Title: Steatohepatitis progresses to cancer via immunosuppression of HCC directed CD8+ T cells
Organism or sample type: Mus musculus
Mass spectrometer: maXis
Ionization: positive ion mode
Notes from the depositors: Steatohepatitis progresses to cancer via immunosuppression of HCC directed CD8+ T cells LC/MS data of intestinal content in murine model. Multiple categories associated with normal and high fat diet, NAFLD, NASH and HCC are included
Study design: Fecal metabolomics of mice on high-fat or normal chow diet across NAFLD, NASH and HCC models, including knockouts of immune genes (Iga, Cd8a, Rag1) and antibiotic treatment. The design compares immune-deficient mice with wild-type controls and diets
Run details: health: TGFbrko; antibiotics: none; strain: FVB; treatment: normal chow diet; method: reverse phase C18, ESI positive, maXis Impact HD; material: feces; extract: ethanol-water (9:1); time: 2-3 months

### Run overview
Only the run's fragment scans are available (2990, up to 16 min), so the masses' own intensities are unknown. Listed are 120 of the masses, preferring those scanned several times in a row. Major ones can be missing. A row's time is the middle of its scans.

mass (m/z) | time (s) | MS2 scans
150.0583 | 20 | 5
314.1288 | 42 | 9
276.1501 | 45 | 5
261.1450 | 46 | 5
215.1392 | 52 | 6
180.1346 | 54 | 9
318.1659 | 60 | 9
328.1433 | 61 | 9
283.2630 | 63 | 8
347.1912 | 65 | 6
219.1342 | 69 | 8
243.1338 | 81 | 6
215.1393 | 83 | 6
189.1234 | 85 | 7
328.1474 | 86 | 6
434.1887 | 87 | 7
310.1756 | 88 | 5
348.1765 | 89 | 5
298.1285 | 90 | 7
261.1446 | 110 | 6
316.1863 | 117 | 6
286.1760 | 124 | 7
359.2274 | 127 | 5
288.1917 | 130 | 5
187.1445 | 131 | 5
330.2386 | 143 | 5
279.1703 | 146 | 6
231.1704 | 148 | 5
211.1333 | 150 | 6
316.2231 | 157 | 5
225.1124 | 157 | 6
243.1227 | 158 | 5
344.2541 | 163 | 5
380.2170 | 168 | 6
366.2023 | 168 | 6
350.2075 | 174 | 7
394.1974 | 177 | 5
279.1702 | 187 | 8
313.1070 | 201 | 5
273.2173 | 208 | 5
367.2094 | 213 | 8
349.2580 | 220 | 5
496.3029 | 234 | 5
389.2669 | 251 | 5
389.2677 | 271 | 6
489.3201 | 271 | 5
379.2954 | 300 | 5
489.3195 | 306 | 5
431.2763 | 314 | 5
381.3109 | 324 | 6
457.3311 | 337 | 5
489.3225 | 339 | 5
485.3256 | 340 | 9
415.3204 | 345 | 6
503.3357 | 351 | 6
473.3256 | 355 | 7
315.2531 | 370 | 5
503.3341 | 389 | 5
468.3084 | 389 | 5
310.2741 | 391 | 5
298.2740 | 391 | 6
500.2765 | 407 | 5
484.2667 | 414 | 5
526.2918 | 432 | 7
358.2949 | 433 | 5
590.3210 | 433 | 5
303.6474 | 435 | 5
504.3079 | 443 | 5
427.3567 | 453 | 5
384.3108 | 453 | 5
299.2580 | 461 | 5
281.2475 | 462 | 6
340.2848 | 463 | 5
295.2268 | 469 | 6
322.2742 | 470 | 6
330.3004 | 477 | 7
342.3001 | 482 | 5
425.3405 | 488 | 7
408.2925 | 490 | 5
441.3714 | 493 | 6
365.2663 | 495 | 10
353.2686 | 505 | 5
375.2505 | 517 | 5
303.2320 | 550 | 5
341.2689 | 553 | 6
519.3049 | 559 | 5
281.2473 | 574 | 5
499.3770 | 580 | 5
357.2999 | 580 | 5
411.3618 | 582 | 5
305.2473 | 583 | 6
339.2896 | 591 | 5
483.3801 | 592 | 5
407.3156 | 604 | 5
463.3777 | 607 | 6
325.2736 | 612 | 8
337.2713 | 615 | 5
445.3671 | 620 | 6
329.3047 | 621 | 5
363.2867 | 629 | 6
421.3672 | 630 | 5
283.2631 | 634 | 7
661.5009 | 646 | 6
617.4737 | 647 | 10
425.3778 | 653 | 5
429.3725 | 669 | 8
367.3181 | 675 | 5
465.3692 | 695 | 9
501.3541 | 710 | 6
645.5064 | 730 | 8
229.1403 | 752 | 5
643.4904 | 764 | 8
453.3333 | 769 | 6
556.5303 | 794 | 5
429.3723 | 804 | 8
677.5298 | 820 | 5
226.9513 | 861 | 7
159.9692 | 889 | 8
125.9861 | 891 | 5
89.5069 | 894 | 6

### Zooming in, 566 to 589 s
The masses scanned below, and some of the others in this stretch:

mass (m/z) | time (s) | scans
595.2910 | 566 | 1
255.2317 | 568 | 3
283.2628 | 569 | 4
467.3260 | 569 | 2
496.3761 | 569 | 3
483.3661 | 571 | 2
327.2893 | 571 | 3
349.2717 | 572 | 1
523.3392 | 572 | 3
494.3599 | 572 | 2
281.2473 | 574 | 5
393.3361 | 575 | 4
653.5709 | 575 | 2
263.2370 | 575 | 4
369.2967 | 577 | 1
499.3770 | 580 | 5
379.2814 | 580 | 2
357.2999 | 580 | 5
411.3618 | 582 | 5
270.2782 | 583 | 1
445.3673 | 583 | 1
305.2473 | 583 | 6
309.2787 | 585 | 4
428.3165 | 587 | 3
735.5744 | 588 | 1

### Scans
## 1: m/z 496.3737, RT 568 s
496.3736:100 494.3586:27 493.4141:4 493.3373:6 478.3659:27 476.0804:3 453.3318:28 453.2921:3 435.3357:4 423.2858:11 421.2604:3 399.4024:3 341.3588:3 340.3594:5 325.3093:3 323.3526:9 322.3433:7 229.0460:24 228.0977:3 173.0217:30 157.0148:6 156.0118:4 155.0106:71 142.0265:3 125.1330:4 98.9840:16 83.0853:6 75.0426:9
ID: C25H55NO6P+; most likely C25H54NO6P as [M+H]+. No structure assigned. Class: Glycerophospholipids.
Assigned peaks:
- 83.0853 C6H11+
- 98.9840 H4O4P+
- 125.1330 C9H17+
- 155.0106 C3H8O5P+
- 173.0217 C3H10O6P+
- 340.3594 C22H46NO+ (loss of C3H9O5P)
- 423.2858 C21H44O6P+ (loss of C4H11N)
- 453.3318 C23H50O6P+ (loss of C2H5N)
- 478.3659 C25H53NO5P+ (loss of H2O)
- 496.3736 C25H55NO6P+ (precursor)

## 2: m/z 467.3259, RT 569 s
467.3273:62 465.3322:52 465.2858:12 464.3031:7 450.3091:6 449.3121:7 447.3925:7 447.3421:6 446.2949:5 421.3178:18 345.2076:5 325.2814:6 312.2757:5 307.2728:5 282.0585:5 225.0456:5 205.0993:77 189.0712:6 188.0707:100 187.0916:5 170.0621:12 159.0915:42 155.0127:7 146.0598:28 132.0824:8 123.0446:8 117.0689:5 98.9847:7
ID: Likely the lipid FA 18:2 amide of tryptophan (C29H42N2O3, [M+H]+).

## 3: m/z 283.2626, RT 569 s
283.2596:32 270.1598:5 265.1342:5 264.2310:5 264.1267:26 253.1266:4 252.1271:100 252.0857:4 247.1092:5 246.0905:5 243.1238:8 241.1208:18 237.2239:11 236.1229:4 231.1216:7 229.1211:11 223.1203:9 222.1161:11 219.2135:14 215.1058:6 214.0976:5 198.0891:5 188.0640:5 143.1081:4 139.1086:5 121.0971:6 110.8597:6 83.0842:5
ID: Ion formula C18H35O2+; adduct and structure open. A better scan would help confirm this. Some main peaks are unassigned, so the spectrum may be mixed.

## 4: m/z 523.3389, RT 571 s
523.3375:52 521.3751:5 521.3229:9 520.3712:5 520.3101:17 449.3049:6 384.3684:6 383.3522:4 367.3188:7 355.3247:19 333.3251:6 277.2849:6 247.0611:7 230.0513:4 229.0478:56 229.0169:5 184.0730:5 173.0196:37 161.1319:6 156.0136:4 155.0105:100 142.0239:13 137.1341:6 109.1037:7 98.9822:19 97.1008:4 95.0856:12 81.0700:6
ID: Ion formula probably C26H52O8P+. Class: Glycerophospholipids.
Assigned peaks:
- 81.0700 C6H9+
- 95.0856 C7H11+
- 97.1008 C7H13+
- 155.0105 C3H8O5P+
- 161.1319 C12H17+
- 229.0478 C6H14O7P+
- 367.3188 C23H43O3+ (loss of C3H9O5P)
- 449.3049 C23H46O6P+ (loss of C3H6O2)
- 523.3375 C26H52O8P+ (precursor)

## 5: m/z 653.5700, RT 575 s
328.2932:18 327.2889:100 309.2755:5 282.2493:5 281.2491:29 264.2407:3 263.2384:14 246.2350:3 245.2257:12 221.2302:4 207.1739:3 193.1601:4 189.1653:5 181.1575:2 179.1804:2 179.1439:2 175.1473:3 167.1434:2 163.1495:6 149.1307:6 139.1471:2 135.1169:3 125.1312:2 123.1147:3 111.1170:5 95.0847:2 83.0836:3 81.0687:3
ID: Ion formula C40H77O6+; adduct and structure open.
Assigned peaks:
- 111.1170 C8H15+
- 245.2257 C18H29+
- 263.2384 C18H31O+
- 281.2491 C18H33O2+
- 327.2889 C20H39O3+

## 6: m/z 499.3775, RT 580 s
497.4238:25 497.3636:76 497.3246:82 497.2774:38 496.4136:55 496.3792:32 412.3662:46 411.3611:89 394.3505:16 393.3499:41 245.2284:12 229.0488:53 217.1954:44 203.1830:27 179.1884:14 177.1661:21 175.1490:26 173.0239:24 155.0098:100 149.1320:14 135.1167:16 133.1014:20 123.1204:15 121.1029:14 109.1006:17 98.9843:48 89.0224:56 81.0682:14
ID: Ion formula probably C32H51O4+.

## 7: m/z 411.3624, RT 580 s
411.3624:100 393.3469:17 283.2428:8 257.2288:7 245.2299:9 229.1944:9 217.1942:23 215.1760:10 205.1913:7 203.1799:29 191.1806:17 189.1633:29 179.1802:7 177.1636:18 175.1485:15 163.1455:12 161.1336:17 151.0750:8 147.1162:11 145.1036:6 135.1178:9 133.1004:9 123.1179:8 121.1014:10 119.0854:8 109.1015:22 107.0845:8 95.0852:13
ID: C29H47O+; most likely C29H46O as [M+H]+. No structure assigned.
Assigned peaks:
- 95.0852 C7H11+
- 109.1015 C8H13+
- 119.0854 C9H11+
- 121.1014 C9H13+
- 133.1004 C10H13+
- 135.1178 C10H15+
- 147.1162 C11H15+
- 175.1485 C13H19+
- 177.1636 C13H21+
- 179.1802 C13H23+
- 189.1633 C14H21+
- 191.1806 C14H23+
- 203.1799 C15H23+
- 217.1942 C16H25+ (loss of C13H22O)
- 229.1944 C17H25+ (loss of C12H22O)
- 283.2428 C21H31+ (loss of C8H16O)
Candidates for C29H46O [M+H]+, with the chance of each:
- CC1(C)CCC2CCC3(C)C(=CCC4C5(C)CCC(=O)C(C)(C)C5CCC43C)C2C1 0.29
- CC1CCC2(C)CCC3(C)C(=CCC4C5(C)CCC(=O)C(C)C5CCC43C)C2C1C 0.03
- something else 0.68

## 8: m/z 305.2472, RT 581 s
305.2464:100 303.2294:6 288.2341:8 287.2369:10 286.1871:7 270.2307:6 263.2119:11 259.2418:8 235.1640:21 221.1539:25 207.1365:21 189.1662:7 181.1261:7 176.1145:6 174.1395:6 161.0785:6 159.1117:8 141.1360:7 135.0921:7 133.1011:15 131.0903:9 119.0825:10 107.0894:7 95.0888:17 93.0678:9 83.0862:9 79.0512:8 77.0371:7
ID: Ion formula C20H33O2+; adduct and structure open.

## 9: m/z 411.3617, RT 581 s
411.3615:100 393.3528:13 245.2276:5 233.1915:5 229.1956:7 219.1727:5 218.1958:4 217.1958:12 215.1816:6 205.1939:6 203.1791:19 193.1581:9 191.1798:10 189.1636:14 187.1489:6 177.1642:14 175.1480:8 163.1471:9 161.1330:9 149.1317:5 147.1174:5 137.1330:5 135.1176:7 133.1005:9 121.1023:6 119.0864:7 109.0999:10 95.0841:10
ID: C29H47O+; most likely C29H46O as [M+H]+. No structure assigned. Class: Prenol lipids.
Assigned peaks:
- 119.0864 C9H11+
- 133.1005 C10H13+
- 135.1176 C10H15+
- 137.1330 C10H17+
- 147.1174 C11H15+
- 149.1317 C11H17+
- 161.1330 C12H17+
- 175.1480 C13H19+
- 177.1642 C13H21+
- 187.1489 C14H19+
- 189.1636 C14H21+
- 191.1798 C14H23+
- 193.1581 C13H21O+
- 203.1791 C15H23+
- 217.1958 C16H25+ (loss of C13H22O)
- 229.1956 C17H25+ (loss of C12H22O)
- 245.2276 C18H29+ (loss of C11H18O)
- 393.3528 C29H45+ (loss of H2O)
- 411.3615 C29H47O+ (precursor)
Candidates for C29H46O [M+H]+, with the chance of each:
- CC1(C)CCC2CCC3(C)C(=CCC4C5(C)CCC(=O)C(C)(C)C5CCC43C)C2C1 0.29
- CC1CCC2(C)CCC3(C)C(=CCC4C5(C)CCC(=O)C(C)C5CCC43C)C2C1C 0.03
- something else 0.68

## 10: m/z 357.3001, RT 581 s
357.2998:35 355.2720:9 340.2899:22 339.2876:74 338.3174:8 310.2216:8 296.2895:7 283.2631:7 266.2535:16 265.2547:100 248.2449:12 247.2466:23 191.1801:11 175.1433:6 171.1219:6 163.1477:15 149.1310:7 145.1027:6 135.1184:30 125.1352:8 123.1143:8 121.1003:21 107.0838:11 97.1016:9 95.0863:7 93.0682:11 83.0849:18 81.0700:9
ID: Ion formula C21H41O4+; adduct and structure open. A better scan would help confirm this.

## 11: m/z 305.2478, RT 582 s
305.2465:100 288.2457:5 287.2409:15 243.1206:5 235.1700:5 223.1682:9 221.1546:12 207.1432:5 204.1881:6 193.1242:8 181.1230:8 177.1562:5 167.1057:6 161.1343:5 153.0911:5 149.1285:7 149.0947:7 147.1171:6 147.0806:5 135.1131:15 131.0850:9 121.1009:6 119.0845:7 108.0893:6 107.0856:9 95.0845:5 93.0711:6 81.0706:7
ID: Ion formula C20H33O2+; adduct and structure open.

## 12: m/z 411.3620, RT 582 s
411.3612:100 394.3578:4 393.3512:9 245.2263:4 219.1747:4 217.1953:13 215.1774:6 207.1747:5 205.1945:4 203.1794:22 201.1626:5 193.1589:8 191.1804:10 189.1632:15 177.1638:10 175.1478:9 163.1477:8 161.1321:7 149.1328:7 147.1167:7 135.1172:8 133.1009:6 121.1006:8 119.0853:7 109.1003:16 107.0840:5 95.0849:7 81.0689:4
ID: C29H47O+; most likely C29H46O as [M+H]+. No structure assigned. Class: Prenol lipids.
Assigned peaks:
- 95.0849 C7H11+
- 109.1003 C8H13+
- 119.0853 C9H11+
- 121.1006 C9H13+
- 133.1009 C10H13+
- 135.1172 C10H15+
- 147.1167 C11H15+
- 149.1328 C11H17+
- 161.1321 C12H17+
- 163.1477 C12H19+
- 175.1478 C13H19+
- 177.1638 C13H21+
- 189.1632 C14H21+
- 191.1804 C14H23+
- 193.1589 C13H21O+
- 203.1794 C15H23+
- 205.1945 C15H25+
- 207.1747 C14H23O+
- 217.1953 C16H25+ (loss of C13H22O)
- 219.1747 C15H23O+ (loss of C14H24)
- 245.2263 C18H29+ (loss of C11H18O)
- 393.3512 C29H45+ (loss of H2O)
- 394.3578 C29H46+•
- 411.3612 C29H47O+ (precursor)
Candidates for C29H46O [M+H]+, with the chance of each:
- CC1(C)CCC2CCC3(C)C(=CCC4C5(C)CCC(=O)C(C)(C)C5CCC43C)C2C1 0.29
- CC1CCC2(C)CCC3(C)C(=CCC4C5(C)CCC(=O)C(C)C5CCC43C)C2C1C 0.03
- something else 0.68

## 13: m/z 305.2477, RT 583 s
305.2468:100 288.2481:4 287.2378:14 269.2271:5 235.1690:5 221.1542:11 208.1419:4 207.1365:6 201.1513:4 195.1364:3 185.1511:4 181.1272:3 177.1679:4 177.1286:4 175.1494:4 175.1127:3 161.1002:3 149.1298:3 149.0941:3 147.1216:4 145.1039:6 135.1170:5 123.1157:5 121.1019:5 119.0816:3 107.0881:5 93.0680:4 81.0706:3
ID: Ion formula C20H33O2+; adduct and structure open.

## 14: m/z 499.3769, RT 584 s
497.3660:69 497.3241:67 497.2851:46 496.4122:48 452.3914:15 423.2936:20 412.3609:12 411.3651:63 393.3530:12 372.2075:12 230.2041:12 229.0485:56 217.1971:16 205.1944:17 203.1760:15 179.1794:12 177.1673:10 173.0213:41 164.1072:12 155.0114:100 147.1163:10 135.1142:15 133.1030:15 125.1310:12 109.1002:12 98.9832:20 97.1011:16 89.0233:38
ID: Ion formula probably C30H52NaO4+. A better scan would help confirm this.

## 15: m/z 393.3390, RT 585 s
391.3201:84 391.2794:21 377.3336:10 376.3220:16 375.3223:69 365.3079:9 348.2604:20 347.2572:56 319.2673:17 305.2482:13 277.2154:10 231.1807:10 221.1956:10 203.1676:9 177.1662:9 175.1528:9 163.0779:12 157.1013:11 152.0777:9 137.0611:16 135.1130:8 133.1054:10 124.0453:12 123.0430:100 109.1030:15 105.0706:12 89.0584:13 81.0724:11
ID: Low-mass fragments fit 157.1013 C12H13+, 135.1130 C5H15N2O2+, 105.0706 C8H9+.

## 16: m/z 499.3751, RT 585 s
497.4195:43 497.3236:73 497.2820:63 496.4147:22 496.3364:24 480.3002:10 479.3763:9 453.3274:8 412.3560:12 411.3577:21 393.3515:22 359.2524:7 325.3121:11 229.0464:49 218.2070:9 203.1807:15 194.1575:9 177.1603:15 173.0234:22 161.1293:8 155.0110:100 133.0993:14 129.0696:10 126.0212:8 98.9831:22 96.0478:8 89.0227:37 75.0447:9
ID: Ion formula probably C30H52NaO4+. A better scan would help confirm this.

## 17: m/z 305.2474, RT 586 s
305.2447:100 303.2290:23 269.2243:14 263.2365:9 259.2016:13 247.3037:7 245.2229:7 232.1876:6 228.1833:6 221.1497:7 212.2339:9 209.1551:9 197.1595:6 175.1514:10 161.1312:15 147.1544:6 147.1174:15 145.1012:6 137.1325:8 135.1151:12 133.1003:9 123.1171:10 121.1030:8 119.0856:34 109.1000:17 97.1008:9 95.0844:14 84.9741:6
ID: Neutral losses: C2H2O to 263.2365. Low-mass fragments fit 147.1174 C11H15+, 145.1012 C11H13+, 137.1325 C10H17+, 123.1171 C9H15+, 119.0856 C9H11+, 97.1008 C7H13+.

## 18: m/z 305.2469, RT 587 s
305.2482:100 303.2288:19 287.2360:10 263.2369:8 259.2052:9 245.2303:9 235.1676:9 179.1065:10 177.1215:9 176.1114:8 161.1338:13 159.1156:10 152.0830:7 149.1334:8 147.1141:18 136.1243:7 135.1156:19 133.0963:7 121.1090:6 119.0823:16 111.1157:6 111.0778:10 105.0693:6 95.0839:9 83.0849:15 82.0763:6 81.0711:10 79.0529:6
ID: Ion formula C20H33O2+; adduct and structure open.

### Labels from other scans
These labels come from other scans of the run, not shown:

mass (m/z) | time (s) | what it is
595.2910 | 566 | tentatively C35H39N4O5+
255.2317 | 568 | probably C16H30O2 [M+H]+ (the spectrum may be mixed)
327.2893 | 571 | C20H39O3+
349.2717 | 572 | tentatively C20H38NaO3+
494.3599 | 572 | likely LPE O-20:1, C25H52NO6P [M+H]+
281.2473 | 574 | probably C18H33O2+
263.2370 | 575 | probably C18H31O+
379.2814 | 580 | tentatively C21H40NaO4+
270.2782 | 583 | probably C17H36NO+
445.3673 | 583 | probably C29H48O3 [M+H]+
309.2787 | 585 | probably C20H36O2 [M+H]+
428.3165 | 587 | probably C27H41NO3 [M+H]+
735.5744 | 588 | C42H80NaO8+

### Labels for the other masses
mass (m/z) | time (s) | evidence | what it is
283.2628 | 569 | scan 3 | probably C18H35O2+ (the spectrum may be mixed)
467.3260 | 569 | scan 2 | likely FA 18:2 amide of tryptophan, C29H42N2O3 [M+H]+
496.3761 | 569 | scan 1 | probably C25H54NO6P [M+H]+
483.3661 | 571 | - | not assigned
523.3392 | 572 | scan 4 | tentatively C26H52O8P+
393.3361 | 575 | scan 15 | not assigned
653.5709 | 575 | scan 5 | C40H77O6+
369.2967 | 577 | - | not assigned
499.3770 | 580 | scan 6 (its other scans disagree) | tentatively C32H51O4+
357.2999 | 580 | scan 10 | probably C21H41O4+
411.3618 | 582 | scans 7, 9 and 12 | probably C29H46O [M+H]+
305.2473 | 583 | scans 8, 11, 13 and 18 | probably C20H33O2+